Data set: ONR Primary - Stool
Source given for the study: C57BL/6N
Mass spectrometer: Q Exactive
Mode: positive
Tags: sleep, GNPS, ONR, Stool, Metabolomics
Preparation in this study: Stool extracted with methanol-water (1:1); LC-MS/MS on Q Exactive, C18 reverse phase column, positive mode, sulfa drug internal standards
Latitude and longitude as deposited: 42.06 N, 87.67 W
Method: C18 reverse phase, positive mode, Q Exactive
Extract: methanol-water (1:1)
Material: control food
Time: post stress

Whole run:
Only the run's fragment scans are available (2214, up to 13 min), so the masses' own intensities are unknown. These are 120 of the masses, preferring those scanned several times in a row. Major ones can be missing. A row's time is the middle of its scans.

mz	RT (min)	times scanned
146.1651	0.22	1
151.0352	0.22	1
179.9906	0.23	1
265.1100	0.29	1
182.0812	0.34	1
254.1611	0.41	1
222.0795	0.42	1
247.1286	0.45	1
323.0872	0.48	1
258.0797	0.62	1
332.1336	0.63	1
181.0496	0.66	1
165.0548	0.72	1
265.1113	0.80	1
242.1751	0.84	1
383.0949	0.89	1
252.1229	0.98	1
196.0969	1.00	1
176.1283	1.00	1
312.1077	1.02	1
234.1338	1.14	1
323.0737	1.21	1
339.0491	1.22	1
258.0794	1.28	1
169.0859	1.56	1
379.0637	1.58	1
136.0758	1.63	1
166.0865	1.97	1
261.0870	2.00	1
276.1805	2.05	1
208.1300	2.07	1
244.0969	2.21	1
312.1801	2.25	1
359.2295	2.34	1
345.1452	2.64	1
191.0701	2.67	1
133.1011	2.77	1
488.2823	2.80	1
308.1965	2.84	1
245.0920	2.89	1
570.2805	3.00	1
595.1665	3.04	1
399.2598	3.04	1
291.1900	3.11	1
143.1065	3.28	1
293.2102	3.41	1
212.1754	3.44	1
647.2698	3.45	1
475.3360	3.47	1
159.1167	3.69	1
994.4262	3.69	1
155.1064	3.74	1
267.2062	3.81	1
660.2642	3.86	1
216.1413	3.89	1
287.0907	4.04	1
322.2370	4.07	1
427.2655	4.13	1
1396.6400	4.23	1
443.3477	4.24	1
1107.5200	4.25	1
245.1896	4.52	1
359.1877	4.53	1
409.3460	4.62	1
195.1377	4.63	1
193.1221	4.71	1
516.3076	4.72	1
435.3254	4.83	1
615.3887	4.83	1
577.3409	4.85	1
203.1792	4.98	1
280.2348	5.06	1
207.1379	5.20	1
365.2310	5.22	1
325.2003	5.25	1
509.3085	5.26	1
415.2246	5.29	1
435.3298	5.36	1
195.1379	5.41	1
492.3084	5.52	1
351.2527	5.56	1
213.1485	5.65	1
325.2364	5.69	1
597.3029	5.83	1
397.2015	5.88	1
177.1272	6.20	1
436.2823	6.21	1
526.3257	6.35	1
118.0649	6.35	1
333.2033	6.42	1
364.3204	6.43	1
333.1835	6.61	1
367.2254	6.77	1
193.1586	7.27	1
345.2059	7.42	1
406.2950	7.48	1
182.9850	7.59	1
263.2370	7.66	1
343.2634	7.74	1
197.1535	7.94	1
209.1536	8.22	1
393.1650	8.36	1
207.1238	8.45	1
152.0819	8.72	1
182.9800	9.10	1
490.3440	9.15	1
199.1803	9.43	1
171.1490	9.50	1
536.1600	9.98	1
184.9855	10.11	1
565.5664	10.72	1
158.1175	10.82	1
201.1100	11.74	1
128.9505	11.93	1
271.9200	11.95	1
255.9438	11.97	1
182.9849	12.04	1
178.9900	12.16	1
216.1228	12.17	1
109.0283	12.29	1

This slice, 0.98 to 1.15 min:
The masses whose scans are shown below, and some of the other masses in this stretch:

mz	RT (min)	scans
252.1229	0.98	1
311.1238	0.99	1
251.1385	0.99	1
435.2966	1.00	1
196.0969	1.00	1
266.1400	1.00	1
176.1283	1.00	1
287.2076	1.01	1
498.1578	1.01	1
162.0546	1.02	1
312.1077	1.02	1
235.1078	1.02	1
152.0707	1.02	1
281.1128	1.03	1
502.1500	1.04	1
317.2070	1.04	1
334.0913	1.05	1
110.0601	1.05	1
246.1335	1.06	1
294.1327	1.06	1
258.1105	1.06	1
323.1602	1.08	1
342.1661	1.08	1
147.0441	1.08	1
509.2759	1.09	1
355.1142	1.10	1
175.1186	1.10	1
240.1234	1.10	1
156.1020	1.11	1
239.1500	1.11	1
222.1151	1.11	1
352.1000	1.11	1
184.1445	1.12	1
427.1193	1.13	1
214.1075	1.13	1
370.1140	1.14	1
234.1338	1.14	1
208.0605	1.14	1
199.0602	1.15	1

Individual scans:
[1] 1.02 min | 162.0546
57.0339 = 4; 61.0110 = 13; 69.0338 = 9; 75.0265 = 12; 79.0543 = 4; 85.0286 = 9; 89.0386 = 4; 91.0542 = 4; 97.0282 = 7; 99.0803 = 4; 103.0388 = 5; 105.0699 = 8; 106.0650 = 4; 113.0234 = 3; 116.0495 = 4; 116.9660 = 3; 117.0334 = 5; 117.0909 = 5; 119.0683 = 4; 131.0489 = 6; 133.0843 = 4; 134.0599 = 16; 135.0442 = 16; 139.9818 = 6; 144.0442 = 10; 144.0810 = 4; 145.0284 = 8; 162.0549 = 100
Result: Composition C9H8NO2+; not identified further. Estimated probability 0.92.
Assigned peaks:
57.0339: C3H5O+
69.0338: C4H5O+
79.0543: C6H7+
85.0286: C4H5O2+
89.0386: C7H5+
91.0542: C7H7+
97.0282: C5H5O2+
106.0650: C7H8N+
116.0495: C8H6N+
117.0334: C8H5O+
134.0599: C8H8NO+
135.0442: C8H7O2+
144.0442: C9H6NO+
145.0284: C9H5O2+
162.0549: C9H8NO2+ (precursor)

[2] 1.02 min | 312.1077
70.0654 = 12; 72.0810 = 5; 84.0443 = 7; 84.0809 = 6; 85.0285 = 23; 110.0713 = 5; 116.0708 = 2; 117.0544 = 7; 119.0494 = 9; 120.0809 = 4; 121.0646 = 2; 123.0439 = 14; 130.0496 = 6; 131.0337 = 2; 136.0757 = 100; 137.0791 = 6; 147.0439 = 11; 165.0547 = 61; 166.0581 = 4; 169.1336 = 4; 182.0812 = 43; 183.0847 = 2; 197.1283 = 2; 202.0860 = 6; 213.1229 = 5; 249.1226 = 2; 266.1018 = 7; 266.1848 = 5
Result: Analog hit: alpha-Glutamyl-Tyrosine | NC(CCC(=O)O)C(=O)NC(Cc1ccc(O)cc1)C(=O)O | [M+H]+ | delta +0.9840 | +O -HN. 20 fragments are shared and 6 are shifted. So [M+H]+ of C14H17NO7. Suggests NH replaced by O (such as amide to acid). The formula is firmer than the structure.
Assigned peaks:
84.0443: C4H6NO+
84.0809: C5H10N+
85.0285: C4H5O2+
116.0708: C5H10NO2+
117.0544: C5H9O3+
119.0494: C8H7O+
120.0809: C8H10N+
121.0646: C8H9O+
123.0439: C7H7O2+
130.0496: C5H8NO3+
131.0337: C5H7O4+
136.0757: C8H10NO+
147.0439: C9H7O2+
165.0547: C9H9O3+
182.0812: C9H12NO3+
202.0860: C12H12NO2+

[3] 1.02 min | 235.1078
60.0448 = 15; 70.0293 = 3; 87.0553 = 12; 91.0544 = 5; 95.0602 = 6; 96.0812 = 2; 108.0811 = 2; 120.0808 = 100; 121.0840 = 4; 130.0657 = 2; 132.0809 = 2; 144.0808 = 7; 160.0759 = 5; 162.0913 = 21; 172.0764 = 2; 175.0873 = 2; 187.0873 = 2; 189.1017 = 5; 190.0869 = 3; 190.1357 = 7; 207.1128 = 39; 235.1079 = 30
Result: Composition C12H15N2O3+; not identified further. Estimated probability 1.00. Likely class: Carboxylic acids and derivatives.
Assigned peaks:
60.0448: C2H6NO+
87.0553: C3H7N2O+
91.0544: C7H7+
95.0602: C5H7N2+
120.0808: C8H10N+
144.0808: C10H10N+
160.0759: C10H10NO+
162.0913: C10H12NO+
189.1017: C11H13N2O+
207.1128: C11H15N2O2+
235.1079: C12H15N2O3+ (precursor)

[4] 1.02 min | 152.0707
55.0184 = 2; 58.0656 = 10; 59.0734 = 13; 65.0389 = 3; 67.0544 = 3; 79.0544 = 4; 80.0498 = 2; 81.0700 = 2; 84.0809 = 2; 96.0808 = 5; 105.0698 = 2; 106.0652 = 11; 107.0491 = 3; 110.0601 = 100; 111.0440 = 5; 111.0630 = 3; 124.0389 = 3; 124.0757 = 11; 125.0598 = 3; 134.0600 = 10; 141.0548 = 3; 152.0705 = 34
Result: Composition C8H10NO2+; not identified further. Estimated probability 1.00.
Assigned peaks:
79.0544: C6H7+
96.0808: C6H10N+
106.0652: C7H8N+
110.0601: C6H8NO+
111.0440: C6H7O2+
124.0757: C7H10NO+
134.0600: C8H8NO+
152.0705: C8H10NO2+ (precursor)

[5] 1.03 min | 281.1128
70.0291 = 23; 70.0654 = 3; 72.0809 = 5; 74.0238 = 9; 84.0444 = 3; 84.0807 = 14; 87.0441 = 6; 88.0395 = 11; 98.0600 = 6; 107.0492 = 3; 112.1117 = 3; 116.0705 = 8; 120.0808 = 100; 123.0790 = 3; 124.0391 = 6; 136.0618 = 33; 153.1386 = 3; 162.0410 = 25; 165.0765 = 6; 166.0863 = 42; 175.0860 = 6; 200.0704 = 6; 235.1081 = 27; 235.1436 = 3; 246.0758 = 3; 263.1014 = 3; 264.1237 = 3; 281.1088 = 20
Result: Likely Asp-Phe, NC(CC(=O)O)C(=O)NC(Cc1ccccc1)C(=O)O or a close isomer (C13H16N2O5, [M+H]+). Estimated probability 0.71.
Assigned peaks:
70.0291: C3H4NO+
72.0809: C4H10N+
74.0238: C2H4NO2+
84.0807: C5H10N+
87.0441: C4H7O2+
88.0395: C3H6NO2+
98.0600: C5H8NO+
116.0705: C5H10NO2+
120.0808: C8H10N+
124.0391: C6H6NO2+
165.0765: C6H13O5+
166.0863: C9H12NO2+
175.0860: C10H11N2O+
200.0704: C12H10NO2+
235.1081: C12H15N2O3+

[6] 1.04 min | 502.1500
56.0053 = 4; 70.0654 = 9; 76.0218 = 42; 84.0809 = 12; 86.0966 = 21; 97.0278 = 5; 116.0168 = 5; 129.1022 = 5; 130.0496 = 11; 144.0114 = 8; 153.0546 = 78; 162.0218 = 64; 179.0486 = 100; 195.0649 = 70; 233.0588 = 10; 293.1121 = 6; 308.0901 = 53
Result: Ion C20H28N3O10S+, likely [M+H]+ of C20H27N3O10S; structure open. Estimated probability 0.99. Likely class: Carboxylic acids and derivatives.
Assigned peaks:
70.0654: C4H8N+
76.0218: C2H6NS+
84.0809: C5H10N+
86.0966: C5H12N+
97.0278: C5H5O2+
116.0168: C4H6NOS+
129.1022: C6H13N2O+
130.0496: C5H8NO3+
144.0114: C5H6NO2S+
153.0546: C8H9O3+
162.0218: C5H8NO3S+
195.0649: C10H11O4+
293.1121: C14H17N2O5+
308.0901: C10H18N3O6S+

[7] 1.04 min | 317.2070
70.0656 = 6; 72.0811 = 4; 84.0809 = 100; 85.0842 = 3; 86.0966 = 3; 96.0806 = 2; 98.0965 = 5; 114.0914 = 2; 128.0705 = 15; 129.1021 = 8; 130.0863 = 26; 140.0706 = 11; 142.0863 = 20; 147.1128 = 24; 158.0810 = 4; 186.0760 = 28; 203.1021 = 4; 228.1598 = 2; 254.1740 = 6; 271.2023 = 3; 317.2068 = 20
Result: Ion C15H29N2O5+, likely [M+H]+ of C15H28N2O5; structure open. Estimated probability 0.86. Likely class: Carboxylic acids and derivatives.
Chance of each structure for C15H28N2O5 [M+H]+:
9-[[(5S)-5-amino-5-carboxypentyl]amino]-9-oxononanoic acid, NC(CCCCNC(=O)CCCCCCCC(=O)O)C(=O)O: 0.10
9-[[(1S)-5-amino-1-carboxypentyl]amino]-9-oxononanoic acid, NCCCCC(NC(=O)CCCCCCCC(=O)O)C(=O)O (in silico): 0.08
not listed: 0.82
Assigned peaks:
70.0656: C4H8N+
72.0811: C4H10N+
84.0809: C5H10N+
98.0965: C6H12N+
128.0705: C6H10NO2+
129.1021: C6H13N2O+
130.0863: C6H12NO2+
140.0706: C7H10NO2+
142.0863: C7H12NO2+
147.1128: C6H15N2O2+
186.0760: C8H12NO4+
254.1740: C14H24NO3+
317.2068: C15H29N2O5+ (precursor)

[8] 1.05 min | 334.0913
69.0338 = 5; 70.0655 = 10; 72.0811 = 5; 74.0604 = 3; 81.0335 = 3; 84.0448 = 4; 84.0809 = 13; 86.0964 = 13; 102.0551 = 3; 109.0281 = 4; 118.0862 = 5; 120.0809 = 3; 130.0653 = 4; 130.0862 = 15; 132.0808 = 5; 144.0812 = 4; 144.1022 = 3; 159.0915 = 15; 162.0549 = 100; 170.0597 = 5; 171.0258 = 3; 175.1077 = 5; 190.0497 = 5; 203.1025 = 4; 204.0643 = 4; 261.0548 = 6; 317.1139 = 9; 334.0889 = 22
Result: By mass alone: 159.0915 C10H11N2+, 130.0862 C6H12NO2+, 118.0862 C5H12NO2+, 86.0964 C5H12N+, 84.0809 C5H10N+, 70.0655 C4H8N+, 69.0338 C4H5O+. Possible markers: 159.0915 (tryptophan immonium).

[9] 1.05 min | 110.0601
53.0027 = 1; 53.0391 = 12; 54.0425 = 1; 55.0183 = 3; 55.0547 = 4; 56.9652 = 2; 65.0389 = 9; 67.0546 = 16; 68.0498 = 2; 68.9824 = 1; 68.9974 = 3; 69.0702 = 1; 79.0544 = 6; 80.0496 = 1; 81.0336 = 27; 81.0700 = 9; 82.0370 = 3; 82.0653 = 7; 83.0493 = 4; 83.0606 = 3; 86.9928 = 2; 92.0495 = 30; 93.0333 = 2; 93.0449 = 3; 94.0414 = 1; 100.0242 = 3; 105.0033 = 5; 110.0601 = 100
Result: Composition C6H8NO+; not identified further. Estimated probability 1.00.
Assigned peaks:
53.0391: C4H5+
55.0183: C3H3O+
55.0547: C4H7+
65.0389: C5H5+
67.0546: C5H7+
68.0498: C4H6N+
80.0496: C5H6N+
81.0336: C5H5O+
82.0653: C5H8N+
83.0493: C5H7O+
92.0495: C6H6N+
93.0333: C6H5O+
110.0601: C6H8NO+ (precursor)

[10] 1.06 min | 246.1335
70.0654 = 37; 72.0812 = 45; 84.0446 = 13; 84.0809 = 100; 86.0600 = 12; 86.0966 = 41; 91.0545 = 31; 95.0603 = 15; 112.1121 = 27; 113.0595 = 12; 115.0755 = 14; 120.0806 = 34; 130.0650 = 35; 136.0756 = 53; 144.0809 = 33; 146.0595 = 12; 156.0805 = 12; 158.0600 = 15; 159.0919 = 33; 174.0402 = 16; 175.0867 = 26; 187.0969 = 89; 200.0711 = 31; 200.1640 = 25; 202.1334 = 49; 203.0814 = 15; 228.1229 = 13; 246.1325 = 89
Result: Best ion formula, uncertain: C11H20NO5+. Estimated probability 0.53.
Assigned peaks:
70.0654: C4H8N+
72.0812: C4H10N+
84.0446: C4H6NO+
84.0809: C5H10N+
86.0600: C4H8NO+
86.0966: C5H12N+
91.0545: C7H7+
112.1121: C7H14N+
113.0595: C6H9O2+
115.0755: C6H11O2+
120.0806: C8H10N+
130.0650: C9H8N+
136.0756: C8H10NO+
144.0809: C10H10N+
146.0595: C9H8NO+
156.0805: C11H10N+
158.0600: C10H8NO+
174.0402: C6H8NO5+
187.0969: C9H15O4+
228.1229: C11H18NO4+
246.1325: C11H20NO5+ (precursor)

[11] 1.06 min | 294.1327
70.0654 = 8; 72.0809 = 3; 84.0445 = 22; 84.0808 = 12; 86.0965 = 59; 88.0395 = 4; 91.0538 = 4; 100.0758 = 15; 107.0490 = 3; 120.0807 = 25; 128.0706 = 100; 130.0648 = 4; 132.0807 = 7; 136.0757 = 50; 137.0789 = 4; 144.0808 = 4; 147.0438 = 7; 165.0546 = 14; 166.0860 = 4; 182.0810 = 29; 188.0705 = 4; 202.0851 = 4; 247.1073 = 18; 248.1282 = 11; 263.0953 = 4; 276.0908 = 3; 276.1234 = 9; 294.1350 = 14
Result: Best ion formula, uncertain: C15H20NO5+. This scan alone may not settle the call. Estimated probability 0.61.
Assigned peaks:
70.0654: C4H8N+
84.0445: C4H6NO+
84.0808: C5H10N+
86.0965: C5H12N+
88.0395: C3H6NO2+
91.0538: C7H7+
100.0758: C5H10NO+
120.0807: C8H10N+
128.0706: C6H10NO2+
130.0648: C9H8N+
132.0807: C9H10N+
136.0757: C8H10NO+
147.0438: C9H7O2+
165.0546: C9H9O3+
166.0860: C9H12NO2+
182.0810: C9H12NO3+
248.1282: C14H18NO3+
276.1234: C15H18NO4+
294.1350: C15H20NO5+ (precursor)

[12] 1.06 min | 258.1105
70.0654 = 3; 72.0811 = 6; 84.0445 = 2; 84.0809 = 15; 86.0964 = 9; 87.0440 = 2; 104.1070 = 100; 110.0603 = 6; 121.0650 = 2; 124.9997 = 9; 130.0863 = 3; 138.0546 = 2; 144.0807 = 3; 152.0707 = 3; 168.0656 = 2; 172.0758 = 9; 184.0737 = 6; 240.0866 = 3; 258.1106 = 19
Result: By mass alone: 110.0603 C6H8NO+, 104.1070 C5H14NO+, 86.0964 C5H12N+, 84.0809 C5H10N+, 72.0811 C4H10N+. Possible markers: 104.1070 (choline). Ranked ion formulas (unconfirmed): C8H21NO6P+, score 0.12. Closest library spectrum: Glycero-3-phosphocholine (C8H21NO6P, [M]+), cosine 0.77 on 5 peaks; too weak to name it.

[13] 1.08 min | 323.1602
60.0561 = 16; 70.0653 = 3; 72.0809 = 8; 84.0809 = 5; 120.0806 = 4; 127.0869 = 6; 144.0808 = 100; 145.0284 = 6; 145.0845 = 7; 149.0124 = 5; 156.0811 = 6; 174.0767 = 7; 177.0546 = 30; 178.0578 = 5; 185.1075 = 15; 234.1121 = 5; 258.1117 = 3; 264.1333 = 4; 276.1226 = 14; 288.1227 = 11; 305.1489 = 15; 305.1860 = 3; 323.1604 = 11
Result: Ion C16H23N2O5+, likely [M+H]+ of C16H22N2O5; structure open. Estimated probability 0.94.
Assigned peaks:
72.0809: C4H10N+
84.0809: C5H10N+
120.0806: C8H10N+
127.0869: C6H11N2O+
144.0808: C10H10N+
145.0284: C9H5O2+
156.0811: C11H10N+
174.0767: C7H12NO4+
177.0546: C10H9O3+
185.1075: C12H13N2+
234.1121: C13H16NO3+
276.1226: C15H18NO4+
288.1227: C16H18NO4+
305.1489: C16H21N2O4+
323.1604: C16H23N2O5+ (precursor)

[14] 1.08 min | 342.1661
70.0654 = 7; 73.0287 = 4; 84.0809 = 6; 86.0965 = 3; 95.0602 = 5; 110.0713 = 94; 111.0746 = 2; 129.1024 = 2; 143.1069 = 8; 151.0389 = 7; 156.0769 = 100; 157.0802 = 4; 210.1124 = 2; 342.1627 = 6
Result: Best ion formula, uncertain: C15H24N3O6+. This scan alone may not settle the call. Estimated probability 0.71.
Assigned peaks:
70.0654: C4H8N+
73.0287: C3H5O2+
84.0809: C5H10N+
95.0602: C5H7N2+
110.0713: C5H8N3+
143.1069: C8H15O2+
151.0389: C8H7O3+
156.0769: C6H10N3O2+
342.1627: C15H24N3O6+ (precursor)

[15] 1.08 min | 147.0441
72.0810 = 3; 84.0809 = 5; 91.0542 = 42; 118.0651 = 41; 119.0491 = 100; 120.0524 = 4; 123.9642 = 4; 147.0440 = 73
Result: Composition C9H7O2+; not identified further. May be an in-source fragment. Estimated probability 1.00.
Assigned peaks:
91.0542: C7H7+
119.0491: C8H7O+
147.0440: C9H7O2+ (precursor)

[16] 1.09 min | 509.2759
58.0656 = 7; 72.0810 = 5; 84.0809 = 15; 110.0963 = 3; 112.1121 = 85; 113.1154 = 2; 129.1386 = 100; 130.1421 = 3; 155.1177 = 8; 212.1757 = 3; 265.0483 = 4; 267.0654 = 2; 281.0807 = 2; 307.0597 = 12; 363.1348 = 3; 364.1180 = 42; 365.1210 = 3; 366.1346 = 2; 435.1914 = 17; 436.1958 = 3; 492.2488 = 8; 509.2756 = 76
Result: Ion C28H37N4O5+, likely [M+H]+ of C28H36N4O5; structure open. Estimated probability 0.98.
Assigned peaks:
58.0656: C3H8N+
72.0810: C4H10N+
84.0809: C5H10N+
112.1121: C7H14N+
129.1386: C7H17N2+
155.1177: C8H15N2O+
307.0597: C18H11O5+
364.1180: C21H18NO5+
435.1914: C25H27N2O5+
492.2488: C28H34N3O5+
509.2756: C28H37N4O5+ (precursor)

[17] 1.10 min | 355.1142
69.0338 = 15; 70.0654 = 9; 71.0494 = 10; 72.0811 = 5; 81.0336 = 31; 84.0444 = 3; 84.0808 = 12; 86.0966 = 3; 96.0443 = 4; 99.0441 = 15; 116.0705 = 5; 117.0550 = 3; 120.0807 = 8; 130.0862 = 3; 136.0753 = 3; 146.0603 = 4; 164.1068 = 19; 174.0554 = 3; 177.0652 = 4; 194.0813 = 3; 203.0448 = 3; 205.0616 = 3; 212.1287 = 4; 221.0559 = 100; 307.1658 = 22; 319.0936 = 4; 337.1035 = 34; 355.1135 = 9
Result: Best ion formula, uncertain: C15H19N2O8+. Estimated probability 0.66.
Assigned peaks:
69.0338: C4H5O+
70.0654: C4H8N+
71.0494: C4H7O+
72.0811: C4H10N+
81.0336: C5H5O+
84.0808: C5H10N+
96.0443: C5H6NO+
99.0441: C5H7O2+
116.0705: C5H10NO2+
120.0807: C8H10N+
164.1068: C10H14NO+
221.0559: C10H9N2O4+
319.0936: C15H15N2O6+
337.1035: C15H17N2O7+
355.1135: C15H19N2O8+ (precursor)

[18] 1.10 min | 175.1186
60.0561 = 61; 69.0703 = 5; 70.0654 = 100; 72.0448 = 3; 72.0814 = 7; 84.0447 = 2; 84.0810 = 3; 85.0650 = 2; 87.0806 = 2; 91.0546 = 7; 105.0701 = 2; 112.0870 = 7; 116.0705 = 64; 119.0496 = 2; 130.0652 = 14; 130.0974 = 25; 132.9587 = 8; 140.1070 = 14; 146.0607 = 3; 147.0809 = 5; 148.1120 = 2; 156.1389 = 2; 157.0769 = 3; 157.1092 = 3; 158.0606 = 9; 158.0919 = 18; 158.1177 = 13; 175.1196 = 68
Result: [M+H]+ of C6H14N4O2. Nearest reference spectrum Arginine, N=C(N)NCCCC(N)C(=O)O; the fit is partial, so an isomer is as likely. Class: Carboxylic acids and derivatives.
Assigned peaks:
70.0654: C4H8N+
72.0814: C4H10N+
112.0870: C5H10N3+
116.0705: C5H10NO2+
130.0974: C5H12N3O+
157.1092: C6H13N4O+
158.0919: C6H12N3O2+
175.1196: C6H15N4O2+ (precursor)

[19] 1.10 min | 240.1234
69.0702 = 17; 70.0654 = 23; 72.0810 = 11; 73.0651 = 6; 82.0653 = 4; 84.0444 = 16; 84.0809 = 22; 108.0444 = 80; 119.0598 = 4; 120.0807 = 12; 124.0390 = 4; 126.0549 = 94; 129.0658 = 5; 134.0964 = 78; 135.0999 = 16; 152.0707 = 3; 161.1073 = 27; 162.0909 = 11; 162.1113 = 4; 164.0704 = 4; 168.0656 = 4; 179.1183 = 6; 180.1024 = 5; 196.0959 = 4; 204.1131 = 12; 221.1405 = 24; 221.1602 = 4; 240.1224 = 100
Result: Ion C12H18NO4+, likely [M+H]+ of C12H17NO4; structure open. Estimated probability 0.82.
Assigned peaks:
69.0702: C5H9+
70.0654: C4H8N+
72.0810: C4H10N+
73.0651: C4H9O+
82.0653: C5H8N+
84.0444: C4H6NO+
84.0809: C5H10N+
108.0444: C6H6NO+
120.0807: C8H10N+
126.0549: C6H8NO2+
134.0964: C9H12N+
162.0909: C10H12NO+
164.0704: C9H10NO2+
168.0656: C8H10NO3+
180.1024: C10H14NO2+
196.0959: C10H14NO3+
240.1224: C12H18NO4+ (precursor)

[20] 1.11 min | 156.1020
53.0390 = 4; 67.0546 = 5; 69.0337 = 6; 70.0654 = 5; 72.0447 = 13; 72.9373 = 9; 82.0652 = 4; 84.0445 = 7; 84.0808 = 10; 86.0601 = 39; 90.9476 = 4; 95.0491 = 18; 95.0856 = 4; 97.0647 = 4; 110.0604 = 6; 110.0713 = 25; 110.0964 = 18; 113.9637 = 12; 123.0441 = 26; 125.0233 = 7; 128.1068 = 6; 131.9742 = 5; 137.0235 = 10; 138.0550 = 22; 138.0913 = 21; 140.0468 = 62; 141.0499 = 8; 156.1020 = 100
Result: Best ion formula, uncertain: C8H14NO2+. This ion alone may not settle the call.

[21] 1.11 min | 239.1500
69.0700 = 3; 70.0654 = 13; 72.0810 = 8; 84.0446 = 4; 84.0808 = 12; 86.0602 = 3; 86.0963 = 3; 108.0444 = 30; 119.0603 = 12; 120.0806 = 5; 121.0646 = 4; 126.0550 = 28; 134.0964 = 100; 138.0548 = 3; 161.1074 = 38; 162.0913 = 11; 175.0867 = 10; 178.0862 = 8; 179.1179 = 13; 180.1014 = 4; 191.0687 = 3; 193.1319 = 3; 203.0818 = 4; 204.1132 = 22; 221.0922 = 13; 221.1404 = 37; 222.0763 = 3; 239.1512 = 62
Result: Composition C11H19N4O2+; not identified further. Estimated probability 0.93.
Assigned peaks:
70.0654: C4H8N+
72.0810: C4H10N+
84.0808: C5H10N+
108.0444: C6H6NO+
119.0603: C7H7N2+
120.0806: C8H10N+
126.0550: C6H8NO2+
134.0964: C9H12N+
161.1074: C10H13N2+
162.0913: C10H12NO+
175.0867: C10H11N2O+
178.0862: C10H12NO2+
179.1179: C10H15N2O+
180.1014: C10H14NO2+
204.1132: C11H14N3O+
239.1512: C11H19N4O2+ (precursor)

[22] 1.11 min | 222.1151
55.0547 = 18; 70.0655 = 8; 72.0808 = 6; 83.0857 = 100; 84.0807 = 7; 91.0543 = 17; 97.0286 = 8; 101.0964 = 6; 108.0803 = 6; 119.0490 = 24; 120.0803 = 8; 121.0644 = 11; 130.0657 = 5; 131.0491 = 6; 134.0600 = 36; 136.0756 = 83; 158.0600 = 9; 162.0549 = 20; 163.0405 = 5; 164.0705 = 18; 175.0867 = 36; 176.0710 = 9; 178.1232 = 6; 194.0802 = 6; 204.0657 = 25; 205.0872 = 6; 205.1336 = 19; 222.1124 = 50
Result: Ion C12H16NO3+, likely [M+H]+ of C12H15NO3; structure open. Estimated probability 0.81.
Assigned peaks:
55.0547: C4H7+
70.0655: C4H8N+
72.0808: C4H10N+
83.0857: C6H11+
84.0807: C5H10N+
91.0543: C7H7+
97.0286: C5H5O2+
101.0964: C6H13O+
108.0803: C7H10N+
119.0490: C8H7O+
120.0803: C8H10N+
121.0644: C8H9O+
130.0657: C9H8N+
131.0491: C9H7O+
134.0600: C8H8NO+
136.0756: C8H10NO+
158.0600: C10H8NO+
162.0549: C9H8NO2+
164.0705: C9H10NO2+
176.0710: C10H10NO2+
178.1232: C11H16NO+
194.0802: C10H12NO3+
222.1124: C12H16NO3+ (precursor)

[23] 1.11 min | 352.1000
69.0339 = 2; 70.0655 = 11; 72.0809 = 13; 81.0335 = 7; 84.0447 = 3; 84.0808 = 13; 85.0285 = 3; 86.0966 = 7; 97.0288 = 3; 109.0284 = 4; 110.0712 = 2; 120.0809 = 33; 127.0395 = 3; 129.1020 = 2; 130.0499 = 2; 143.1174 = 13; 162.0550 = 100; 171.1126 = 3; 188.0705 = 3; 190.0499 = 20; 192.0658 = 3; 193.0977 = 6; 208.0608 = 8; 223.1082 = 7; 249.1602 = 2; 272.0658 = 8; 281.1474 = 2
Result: Composition C16H18NO8+; not identified further. Estimated probability 0.99.
Assigned peaks:
70.0655: C4H8N+
72.0809: C4H10N+
81.0335: C5H5O+
84.0808: C5H10N+
86.0966: C5H12N+
109.0284: C6H5O2+
120.0809: C8H10N+
162.0550: C9H8NO2+
190.0499: C10H8NO3+
208.0608: C10H10NO4+

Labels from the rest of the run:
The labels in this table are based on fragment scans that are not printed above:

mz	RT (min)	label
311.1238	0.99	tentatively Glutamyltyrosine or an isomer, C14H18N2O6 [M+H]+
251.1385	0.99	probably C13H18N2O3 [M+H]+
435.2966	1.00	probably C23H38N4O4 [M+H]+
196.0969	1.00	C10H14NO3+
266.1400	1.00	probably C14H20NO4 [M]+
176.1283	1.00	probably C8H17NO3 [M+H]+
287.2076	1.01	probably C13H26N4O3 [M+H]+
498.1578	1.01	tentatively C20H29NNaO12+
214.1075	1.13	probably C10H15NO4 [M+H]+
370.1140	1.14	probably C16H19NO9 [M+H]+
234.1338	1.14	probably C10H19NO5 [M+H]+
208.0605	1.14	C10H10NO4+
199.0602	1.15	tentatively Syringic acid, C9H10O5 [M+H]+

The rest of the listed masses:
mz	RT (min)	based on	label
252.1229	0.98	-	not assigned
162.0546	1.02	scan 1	C9H8NO2+
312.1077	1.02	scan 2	probably C14H17NO7 [M+H]+
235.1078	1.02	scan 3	C12H15N2O3+
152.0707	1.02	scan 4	C8H10NO2+
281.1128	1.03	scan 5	likely Asp-Phe or an isomer, C13H16N2O5 [M+H]+
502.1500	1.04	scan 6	probably C20H27N3O10S [M+H]+
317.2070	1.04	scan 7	probably C15H28N2O5 [M+H]+
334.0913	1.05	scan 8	not assigned
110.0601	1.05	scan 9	C6H8NO+
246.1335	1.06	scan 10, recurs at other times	tentatively C11H20NO5+ (perhaps background, or a peak's tail)
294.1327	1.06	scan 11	tentatively C15H20NO5+
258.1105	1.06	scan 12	not assigned
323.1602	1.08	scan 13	probably C16H22N2O5 [M+H]+
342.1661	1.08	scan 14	tentatively C15H24N3O6+
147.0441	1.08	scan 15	C9H7O2+
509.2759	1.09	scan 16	probably C28H36N4O5 [M+H]+
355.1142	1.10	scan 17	tentatively C15H19N2O8+
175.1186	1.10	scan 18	tentatively Arginine or an isomer, C6H14N4O2 [M+H]+
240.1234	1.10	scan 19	probably C12H17NO4 [M+H]+
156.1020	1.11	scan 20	tentatively C8H14NO2+
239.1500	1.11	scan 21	C11H19N4O2+
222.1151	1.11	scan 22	probably C12H15NO3 [M+H]+
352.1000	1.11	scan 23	C16H18NO8+
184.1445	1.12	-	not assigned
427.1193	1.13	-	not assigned